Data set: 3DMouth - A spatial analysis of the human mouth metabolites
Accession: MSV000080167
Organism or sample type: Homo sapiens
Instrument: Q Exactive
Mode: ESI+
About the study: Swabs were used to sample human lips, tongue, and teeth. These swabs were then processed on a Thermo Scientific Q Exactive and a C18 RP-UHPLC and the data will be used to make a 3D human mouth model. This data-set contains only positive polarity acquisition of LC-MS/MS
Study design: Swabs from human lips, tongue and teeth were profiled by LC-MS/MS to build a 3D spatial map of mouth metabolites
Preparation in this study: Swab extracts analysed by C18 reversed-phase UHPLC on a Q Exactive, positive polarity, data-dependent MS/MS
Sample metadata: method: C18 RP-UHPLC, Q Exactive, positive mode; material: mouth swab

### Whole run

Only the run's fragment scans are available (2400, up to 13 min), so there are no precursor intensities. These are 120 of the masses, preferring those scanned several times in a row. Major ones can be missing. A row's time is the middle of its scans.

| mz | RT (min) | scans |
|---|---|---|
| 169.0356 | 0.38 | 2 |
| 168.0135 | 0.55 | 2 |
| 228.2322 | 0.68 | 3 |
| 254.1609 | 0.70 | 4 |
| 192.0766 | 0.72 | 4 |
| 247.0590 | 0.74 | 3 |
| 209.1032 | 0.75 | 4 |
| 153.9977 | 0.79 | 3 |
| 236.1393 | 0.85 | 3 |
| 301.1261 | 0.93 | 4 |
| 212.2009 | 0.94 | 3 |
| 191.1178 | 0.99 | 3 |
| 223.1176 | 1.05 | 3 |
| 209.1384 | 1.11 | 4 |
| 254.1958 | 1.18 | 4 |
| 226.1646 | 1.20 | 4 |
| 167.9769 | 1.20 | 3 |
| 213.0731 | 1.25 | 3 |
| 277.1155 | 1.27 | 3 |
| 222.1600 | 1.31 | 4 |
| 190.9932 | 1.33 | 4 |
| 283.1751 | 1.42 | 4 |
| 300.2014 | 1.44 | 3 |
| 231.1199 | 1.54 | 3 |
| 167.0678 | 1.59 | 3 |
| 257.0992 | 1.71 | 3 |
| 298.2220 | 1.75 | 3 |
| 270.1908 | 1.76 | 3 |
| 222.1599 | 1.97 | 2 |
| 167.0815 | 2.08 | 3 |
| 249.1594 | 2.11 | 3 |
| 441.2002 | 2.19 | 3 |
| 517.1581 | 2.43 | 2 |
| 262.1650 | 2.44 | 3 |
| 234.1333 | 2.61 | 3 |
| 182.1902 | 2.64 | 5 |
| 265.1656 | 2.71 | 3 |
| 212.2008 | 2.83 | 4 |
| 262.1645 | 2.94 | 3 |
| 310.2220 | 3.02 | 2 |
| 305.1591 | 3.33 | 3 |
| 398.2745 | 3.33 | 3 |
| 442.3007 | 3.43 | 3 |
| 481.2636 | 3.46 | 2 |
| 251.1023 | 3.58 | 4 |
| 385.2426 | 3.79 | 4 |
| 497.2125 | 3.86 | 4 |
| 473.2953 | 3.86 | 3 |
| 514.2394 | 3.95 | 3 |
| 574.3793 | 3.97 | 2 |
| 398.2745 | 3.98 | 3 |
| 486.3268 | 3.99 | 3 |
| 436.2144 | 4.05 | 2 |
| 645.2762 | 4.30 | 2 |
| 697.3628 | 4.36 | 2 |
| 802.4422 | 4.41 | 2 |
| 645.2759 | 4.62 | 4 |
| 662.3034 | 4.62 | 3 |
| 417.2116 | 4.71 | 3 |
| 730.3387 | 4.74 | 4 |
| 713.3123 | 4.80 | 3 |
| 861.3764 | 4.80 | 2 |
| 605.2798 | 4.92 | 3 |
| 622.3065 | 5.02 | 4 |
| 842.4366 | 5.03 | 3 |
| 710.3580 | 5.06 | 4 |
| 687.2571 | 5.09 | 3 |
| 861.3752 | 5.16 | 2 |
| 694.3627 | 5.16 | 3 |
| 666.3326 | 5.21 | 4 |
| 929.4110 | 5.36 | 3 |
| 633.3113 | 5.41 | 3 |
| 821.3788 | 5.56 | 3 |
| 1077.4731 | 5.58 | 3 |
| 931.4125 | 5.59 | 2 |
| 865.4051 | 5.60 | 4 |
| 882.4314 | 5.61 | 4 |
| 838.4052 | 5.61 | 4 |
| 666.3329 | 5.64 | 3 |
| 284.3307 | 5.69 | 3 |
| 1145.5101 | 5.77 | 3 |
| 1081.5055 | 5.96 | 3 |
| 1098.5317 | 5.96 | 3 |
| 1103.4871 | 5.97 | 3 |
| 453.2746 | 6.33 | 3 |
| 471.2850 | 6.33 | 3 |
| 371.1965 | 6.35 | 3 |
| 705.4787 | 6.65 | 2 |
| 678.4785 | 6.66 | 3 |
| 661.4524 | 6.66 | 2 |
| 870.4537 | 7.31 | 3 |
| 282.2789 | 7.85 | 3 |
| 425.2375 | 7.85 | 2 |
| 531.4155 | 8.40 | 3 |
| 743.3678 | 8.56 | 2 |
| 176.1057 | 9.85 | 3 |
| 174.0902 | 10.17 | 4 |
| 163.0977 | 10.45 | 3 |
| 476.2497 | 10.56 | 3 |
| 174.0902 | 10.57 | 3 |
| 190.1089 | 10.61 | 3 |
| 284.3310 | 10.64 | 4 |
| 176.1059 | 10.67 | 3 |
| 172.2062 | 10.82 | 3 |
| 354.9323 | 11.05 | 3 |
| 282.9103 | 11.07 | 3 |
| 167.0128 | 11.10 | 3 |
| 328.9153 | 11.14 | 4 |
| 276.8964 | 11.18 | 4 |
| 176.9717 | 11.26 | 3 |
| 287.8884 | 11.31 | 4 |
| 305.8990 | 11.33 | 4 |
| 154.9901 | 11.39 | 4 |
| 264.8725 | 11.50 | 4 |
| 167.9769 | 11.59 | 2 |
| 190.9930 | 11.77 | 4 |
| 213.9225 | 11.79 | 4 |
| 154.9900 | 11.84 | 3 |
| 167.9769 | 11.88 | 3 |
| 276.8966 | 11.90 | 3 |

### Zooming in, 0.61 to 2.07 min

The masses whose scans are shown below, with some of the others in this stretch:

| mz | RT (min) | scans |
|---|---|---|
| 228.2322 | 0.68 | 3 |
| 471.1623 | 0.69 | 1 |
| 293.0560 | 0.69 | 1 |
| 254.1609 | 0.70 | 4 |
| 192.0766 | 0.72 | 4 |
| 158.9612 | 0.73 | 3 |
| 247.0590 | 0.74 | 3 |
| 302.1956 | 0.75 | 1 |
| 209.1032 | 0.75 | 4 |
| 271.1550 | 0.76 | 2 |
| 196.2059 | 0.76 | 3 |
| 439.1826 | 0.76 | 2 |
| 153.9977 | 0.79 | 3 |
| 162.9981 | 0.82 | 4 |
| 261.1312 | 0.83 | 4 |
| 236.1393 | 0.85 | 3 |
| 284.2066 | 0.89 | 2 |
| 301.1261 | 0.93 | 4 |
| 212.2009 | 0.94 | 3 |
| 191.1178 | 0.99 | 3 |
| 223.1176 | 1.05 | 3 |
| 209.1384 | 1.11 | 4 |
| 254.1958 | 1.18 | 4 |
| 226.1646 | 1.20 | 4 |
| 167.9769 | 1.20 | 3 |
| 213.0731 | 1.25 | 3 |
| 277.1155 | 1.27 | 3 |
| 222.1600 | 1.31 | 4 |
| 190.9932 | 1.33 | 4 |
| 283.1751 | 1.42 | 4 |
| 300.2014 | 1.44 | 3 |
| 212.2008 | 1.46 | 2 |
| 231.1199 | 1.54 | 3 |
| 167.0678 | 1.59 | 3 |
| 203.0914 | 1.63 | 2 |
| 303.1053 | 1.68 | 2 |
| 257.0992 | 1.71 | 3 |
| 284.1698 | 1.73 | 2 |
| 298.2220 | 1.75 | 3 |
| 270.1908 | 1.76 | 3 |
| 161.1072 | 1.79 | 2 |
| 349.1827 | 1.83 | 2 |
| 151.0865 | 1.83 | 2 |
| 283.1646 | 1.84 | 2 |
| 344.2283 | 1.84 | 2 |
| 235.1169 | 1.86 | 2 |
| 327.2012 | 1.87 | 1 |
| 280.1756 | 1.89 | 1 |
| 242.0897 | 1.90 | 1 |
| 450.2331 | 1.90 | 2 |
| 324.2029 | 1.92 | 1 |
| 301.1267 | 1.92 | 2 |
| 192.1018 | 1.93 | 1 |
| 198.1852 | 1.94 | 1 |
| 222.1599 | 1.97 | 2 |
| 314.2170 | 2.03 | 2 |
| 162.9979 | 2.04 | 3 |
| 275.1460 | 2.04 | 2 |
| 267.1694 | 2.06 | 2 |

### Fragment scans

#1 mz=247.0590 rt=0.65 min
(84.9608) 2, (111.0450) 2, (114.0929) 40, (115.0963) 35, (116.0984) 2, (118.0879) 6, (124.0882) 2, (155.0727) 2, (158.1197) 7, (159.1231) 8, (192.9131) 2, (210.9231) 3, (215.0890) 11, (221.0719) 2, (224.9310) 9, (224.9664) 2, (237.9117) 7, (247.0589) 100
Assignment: Ion formula probably C9H12KN4O2+. Another ion of the same compound would help confirm this.

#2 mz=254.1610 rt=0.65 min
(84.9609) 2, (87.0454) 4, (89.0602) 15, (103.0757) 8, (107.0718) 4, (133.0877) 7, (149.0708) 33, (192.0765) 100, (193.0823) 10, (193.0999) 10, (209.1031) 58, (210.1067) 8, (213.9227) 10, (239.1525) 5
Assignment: Neutral losses: C2H7N to 209.1031. Small ions: 89.0602 C4H9O2+. Formula: undetermined. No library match.

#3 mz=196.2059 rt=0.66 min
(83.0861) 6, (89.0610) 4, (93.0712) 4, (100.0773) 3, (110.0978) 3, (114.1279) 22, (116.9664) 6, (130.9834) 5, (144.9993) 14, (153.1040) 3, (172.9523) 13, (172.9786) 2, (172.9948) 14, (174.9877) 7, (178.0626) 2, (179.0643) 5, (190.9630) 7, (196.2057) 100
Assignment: Fragments: 114.1279 C7H16N+, 83.0861 C6H11+. Tentatively N,N-Dicyclohexylmethylamine, CN(C1CCCCC1)C1CCCCC1 or a related isomer (C13H25N, [M+H]+).

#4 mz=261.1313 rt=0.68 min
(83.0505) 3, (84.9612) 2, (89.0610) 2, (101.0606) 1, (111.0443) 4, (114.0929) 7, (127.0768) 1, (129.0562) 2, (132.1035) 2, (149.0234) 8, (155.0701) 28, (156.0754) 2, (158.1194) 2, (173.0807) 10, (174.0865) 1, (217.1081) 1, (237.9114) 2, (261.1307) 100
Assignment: Likely magnesium adduct ion: MgC12H19N3O2+.

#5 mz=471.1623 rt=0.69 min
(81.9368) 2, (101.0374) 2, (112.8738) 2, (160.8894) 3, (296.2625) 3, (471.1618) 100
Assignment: Ion formula probably C20H32KO10+. Another ion of the same compound would help confirm this.

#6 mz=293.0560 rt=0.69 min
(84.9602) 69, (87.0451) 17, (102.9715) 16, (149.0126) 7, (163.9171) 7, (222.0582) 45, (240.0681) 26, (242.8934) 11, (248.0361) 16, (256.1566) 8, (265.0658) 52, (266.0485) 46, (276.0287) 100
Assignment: Likely iron adduct ion: FeC10H18N2O3Na+.

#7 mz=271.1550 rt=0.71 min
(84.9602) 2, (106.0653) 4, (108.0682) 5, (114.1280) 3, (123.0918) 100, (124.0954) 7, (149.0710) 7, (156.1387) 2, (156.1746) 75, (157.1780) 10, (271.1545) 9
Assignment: Ion formula probably C15H19N4O+.
Structure candidates for C15H18N4O [M+H]+, most likely first: 1,3-bis(5-amino-2-methylphenyl)urea, Cc1ccc(N)cc1NC(=O)Nc1cc(N)ccc1C: 45%; 1,3-bis(3-amino-4-methylphenyl)urea, Cc1ccc(NC(=O)Nc2ccc(C)c(N)c2)cc1N: 5%; 1,3-bis(3-amino-2-methylphenyl)urea, Cc1c(N)cccc1NC(=O)Nc1cccc(N)c1C: 3%; not listed: 47%

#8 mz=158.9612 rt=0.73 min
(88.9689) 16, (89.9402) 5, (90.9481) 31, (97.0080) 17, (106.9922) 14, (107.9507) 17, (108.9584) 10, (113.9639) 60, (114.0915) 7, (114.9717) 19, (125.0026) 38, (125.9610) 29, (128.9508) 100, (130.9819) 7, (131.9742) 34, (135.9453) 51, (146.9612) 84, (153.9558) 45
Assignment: Reads as inorganic or metal-containing ion.

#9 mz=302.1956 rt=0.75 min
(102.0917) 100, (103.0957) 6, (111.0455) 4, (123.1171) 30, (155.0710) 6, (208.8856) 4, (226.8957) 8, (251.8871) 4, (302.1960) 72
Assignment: Assigned ions: 123.1171 C9H15+, 102.0917 C5H12NO+. Tentatively CC1(C)CC(OC(=O)CCC(=O)O)CC(C)(C)N1CCO (C15H27NO5, [M+H]+).
Structure candidates for C15H27NO5 [M+H]+, most likely first: CC1(C)CC(OC(=O)CCC(=O)O)CC(C)(C)N1CCO: 63%; CC1(C)CC(O)CC(C)(C)N1CCOC(=O)CCC(=O)O: 5%; CCON1C(C)(C)CC(OC(=O)CCC(=O)O)CC1(C)C: 4%; CC(O)N1C(C)(C)CC(OC(=O)CCC(=O)O)CC1(C)C: 3%; not listed: 25%

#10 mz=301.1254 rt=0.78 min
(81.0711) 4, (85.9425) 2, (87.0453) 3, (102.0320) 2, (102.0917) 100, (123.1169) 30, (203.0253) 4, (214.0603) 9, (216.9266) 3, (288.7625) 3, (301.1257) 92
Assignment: Ion formula probably C13H18N4NaO3+. Another ion of the same compound would help confirm this.

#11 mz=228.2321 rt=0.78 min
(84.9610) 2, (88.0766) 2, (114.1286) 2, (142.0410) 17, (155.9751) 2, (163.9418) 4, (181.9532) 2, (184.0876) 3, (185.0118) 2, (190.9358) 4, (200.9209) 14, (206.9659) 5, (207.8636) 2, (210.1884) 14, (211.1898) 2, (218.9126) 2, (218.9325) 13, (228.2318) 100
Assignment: Ion formula probably C14H30NO+. This scan alone may not settle the call.

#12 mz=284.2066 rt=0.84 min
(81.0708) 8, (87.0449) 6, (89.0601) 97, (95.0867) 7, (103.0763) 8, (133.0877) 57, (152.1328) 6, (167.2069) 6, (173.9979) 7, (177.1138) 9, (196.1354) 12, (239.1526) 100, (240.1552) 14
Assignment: Tentatively 3,6,9,12,15-Pentaoxaheptadecan-1-ol, CCOCCOCCOCCOCCOCCO (C12H26O6, [M+NH4]+).
Structure candidates for C12H26O6 [M+NH4]+, most likely first: 3,6,9,12,15-Pentaoxaheptadecan-1-ol, CCOCCOCCOCCOCCOCCO: 53%; not listed: 47%

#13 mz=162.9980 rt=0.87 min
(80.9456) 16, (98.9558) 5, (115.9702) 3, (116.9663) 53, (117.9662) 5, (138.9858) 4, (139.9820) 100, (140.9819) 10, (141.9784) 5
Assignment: Reads as inorganic or metal-containing ion.

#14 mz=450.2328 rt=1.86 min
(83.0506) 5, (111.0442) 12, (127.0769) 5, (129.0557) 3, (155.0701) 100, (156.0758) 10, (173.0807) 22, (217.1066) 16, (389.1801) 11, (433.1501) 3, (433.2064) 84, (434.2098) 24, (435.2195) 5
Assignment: Neutral losses: NH3 to 433.2064. Fragments: 433.2064 C20H33O10+, 217.1066 C10H17O5+, 173.0807 C8H13O4+. [M+NH4]+ of C20H32O10, probably 1,4,7,14,17,20-hexaoxacyclohexacosane-8,13,21,26-tetrone, O=C1CCCCC(=O)OCCOCCOC(=O)CCCCC(=O)OCCOCCO1. Class: Carboxylic acids and derivatives.
Structure candidates for C20H32O10 [M+NH4]+, most likely first: 1,4,7,14,17,20-hexaoxacyclohexacosane-8,13,21,26-tetrone, O=C1CCCCC(=O)OCCOCCOC(=O)CCCCC(=O)OCCOCCO1: 74%; not listed: 26%

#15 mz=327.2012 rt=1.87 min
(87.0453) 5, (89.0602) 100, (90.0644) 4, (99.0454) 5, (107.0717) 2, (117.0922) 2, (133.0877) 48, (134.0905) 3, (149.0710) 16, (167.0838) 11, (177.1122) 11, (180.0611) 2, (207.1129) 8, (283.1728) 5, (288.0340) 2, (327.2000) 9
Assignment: Assigned ions: 177.1122 C8H17O4+, 99.0454 C5H7O2+, 89.0602 C4H9O2+. Best structure, with high confidence: heptaethylene glycol, OCCOCCOCCOCCOCCOCCOCCO (C14H30O8, [M+H]+).
Structure candidates for C14H30O8 [M+H]+, most likely first: heptaethylene glycol, OCCOCCOCCOCCOCCOCCOCCO: 97%; not listed: 3%

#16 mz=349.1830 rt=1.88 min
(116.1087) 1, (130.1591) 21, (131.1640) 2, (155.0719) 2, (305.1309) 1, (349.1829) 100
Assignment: Appears at about the same time as scan 15, and together they fit one molecule, C14H30O8, as [M+H]+ there and [M+Na]+ here. The ion is then C14H30NaO8+.

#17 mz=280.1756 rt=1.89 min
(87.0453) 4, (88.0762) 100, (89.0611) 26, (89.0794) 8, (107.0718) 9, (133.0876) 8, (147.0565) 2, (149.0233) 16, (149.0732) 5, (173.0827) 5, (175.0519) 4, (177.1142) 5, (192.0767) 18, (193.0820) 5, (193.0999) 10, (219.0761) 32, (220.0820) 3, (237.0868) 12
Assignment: Ion formula probably C12H26NO6+. This scan alone may not settle the call.

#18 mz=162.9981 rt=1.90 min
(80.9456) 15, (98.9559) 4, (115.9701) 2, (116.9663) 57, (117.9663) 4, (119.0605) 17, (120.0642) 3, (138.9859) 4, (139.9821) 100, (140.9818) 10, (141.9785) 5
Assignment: Reads as inorganic or metal-containing ion.

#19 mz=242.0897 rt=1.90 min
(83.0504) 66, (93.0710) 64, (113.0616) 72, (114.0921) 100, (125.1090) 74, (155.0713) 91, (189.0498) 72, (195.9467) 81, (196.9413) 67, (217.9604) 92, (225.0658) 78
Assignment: Neutral losses: NH3 to 225.0658. Composition C11H13N3NaO2+; not identified further. Another ion of the same compound would help confirm this.

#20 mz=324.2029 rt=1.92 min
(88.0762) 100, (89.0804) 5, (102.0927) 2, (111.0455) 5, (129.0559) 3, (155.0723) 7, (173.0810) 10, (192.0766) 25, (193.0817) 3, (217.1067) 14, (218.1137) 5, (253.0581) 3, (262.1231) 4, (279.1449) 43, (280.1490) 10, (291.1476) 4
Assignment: Neutral losses: C2H7N to 279.1449. Ion formula probably C14H30NO7+. Another ion of the same compound would help confirm this.

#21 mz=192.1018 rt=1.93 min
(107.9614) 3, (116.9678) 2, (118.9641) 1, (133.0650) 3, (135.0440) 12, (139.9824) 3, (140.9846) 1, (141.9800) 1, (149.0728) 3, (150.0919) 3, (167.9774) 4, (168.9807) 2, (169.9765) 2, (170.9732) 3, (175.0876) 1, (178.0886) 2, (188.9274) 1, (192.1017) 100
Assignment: Neutral losses: C2H2O to 150.0919. Ion formula probably C11H14NO2+. This scan alone may not settle the call.

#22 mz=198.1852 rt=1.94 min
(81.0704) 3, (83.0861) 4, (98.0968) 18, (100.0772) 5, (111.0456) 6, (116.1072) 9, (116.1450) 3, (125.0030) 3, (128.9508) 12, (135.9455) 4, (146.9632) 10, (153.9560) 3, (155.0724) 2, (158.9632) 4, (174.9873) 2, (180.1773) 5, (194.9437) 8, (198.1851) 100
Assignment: Peaks explained: 180.1773 C12H22N+, 116.1450 C7H18N+, 116.1072 C6H14NO+, 100.0772 C5H10NO+, 98.0968 C6H12N+, 83.0861 C6H11+. Ion C12H24NO+, likely [M+H]+ of C12H23NO; structure open.

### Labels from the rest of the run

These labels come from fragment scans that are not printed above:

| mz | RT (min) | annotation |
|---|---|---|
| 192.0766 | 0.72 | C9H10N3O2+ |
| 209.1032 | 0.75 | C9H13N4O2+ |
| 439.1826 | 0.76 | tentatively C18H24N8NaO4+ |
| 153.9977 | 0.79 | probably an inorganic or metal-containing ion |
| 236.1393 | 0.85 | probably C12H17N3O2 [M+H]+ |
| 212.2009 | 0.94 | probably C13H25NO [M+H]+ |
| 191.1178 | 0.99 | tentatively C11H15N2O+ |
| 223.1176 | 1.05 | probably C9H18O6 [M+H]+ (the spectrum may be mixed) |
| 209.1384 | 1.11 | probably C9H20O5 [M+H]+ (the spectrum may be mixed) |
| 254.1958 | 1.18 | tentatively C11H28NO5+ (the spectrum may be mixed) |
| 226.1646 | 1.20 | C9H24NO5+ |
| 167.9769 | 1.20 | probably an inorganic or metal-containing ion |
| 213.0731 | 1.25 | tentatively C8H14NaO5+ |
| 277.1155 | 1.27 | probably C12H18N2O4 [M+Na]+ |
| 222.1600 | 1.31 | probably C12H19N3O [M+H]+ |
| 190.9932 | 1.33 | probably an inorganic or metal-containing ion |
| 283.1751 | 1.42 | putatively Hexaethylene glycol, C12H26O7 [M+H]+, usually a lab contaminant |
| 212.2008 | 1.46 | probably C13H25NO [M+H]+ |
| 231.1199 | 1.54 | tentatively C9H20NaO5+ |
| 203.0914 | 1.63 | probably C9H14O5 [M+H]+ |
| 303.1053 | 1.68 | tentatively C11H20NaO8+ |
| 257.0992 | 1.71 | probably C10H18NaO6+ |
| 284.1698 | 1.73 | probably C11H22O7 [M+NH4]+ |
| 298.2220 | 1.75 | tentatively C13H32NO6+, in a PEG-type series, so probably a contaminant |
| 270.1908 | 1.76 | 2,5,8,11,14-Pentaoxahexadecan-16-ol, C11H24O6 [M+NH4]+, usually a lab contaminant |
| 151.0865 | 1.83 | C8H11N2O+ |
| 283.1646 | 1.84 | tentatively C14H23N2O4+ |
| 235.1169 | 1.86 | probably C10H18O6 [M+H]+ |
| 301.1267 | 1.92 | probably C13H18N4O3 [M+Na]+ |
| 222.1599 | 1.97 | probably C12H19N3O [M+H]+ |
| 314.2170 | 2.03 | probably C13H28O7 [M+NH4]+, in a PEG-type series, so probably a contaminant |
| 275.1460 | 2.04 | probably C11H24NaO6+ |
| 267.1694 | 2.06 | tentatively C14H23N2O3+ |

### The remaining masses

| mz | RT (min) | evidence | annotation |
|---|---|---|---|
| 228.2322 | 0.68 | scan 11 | tentatively C14H30NO+ |
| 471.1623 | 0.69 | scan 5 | tentatively C20H32KO10+ |
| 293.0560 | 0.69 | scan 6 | probably an iron adduct ion |
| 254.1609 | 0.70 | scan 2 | not assigned |
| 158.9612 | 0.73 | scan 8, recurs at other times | probably an inorganic or metal-containing ion (perhaps background, or a peak's tail) |
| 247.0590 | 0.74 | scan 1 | tentatively C9H12KN4O2+ |
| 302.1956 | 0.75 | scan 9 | tentatively CC1(C)CC(OC(=O)CCC(=O)O)CC(C)(C)N1CCO, C15H27NO5 [M+H]+, usually a lab contaminant |
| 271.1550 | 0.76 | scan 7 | tentatively C15H19N4O+ |
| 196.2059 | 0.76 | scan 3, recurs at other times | tentatively N,N-Dicyclohexylmethylamine or an isomer, C13H25N [M+H]+, usually a lab contaminant (perhaps background, or a peak's tail) |
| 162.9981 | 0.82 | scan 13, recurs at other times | probably an inorganic or metal-containing ion (perhaps background, or a peak's tail) |
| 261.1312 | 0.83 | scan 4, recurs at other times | probably a magnesium adduct ion (perhaps background, or a peak's tail) |
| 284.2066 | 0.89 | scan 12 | tentatively 3,6,9,12,15-Pentaoxaheptadecan-1-ol, C12H26O6 [M+NH4]+, usually a lab contaminant |
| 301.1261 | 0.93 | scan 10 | tentatively C13H18N4NaO3+ |
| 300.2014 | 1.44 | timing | probably [M+NH4]+ of the molecule that gives 283.1751 (putatively Hexaethylene glycol), usually a lab contaminant |
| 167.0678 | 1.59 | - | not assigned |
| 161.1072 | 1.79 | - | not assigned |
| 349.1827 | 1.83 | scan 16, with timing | probably [M+Na]+ of the molecule that gives 327.2012 (heptaethylene glycol), usually a lab contaminant |
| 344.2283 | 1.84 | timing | probably [M+NH4]+ of the molecule that gives 327.2012 (heptaethylene glycol), usually a lab contaminant |
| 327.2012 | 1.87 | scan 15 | heptaethylene glycol, C14H30O8 [M+H]+, usually a lab contaminant |
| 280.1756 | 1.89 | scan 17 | tentatively C12H26NO6+ |
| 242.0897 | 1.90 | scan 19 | probably C11H13N3NaO2+ |
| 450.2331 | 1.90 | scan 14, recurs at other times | likely 1,4,7,14,17,20-hexaoxacyclohexacosane-8,13,21,26-tetrone, C20H32O10 [M+NH4]+, usually a lab contaminant (perhaps background, or a peak's tail) |
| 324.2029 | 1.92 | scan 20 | tentatively C14H30NO7+ |
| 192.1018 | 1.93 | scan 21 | tentatively C11H14NO2+ |
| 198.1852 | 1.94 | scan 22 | probably C12H23NO [M+H]+ |
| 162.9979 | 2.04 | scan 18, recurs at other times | probably an inorganic or metal-containing ion (perhaps background, or a peak's tail) |

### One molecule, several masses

- At 1.42 min, 2 masses probably come from one molecule, putatively Hexaethylene glycol (C12H26O7), usually a lab contaminant: 283.1751 [M+H]+ and 300.2014 [M+NH4]+.
- At 1.87 min, 3 masses probably come from one molecule, heptaethylene glycol (C14H30O8), usually a lab contaminant: 327.2012 [M+H]+, 349.1827 [M+Na]+ and 344.2283 [M+NH4]+.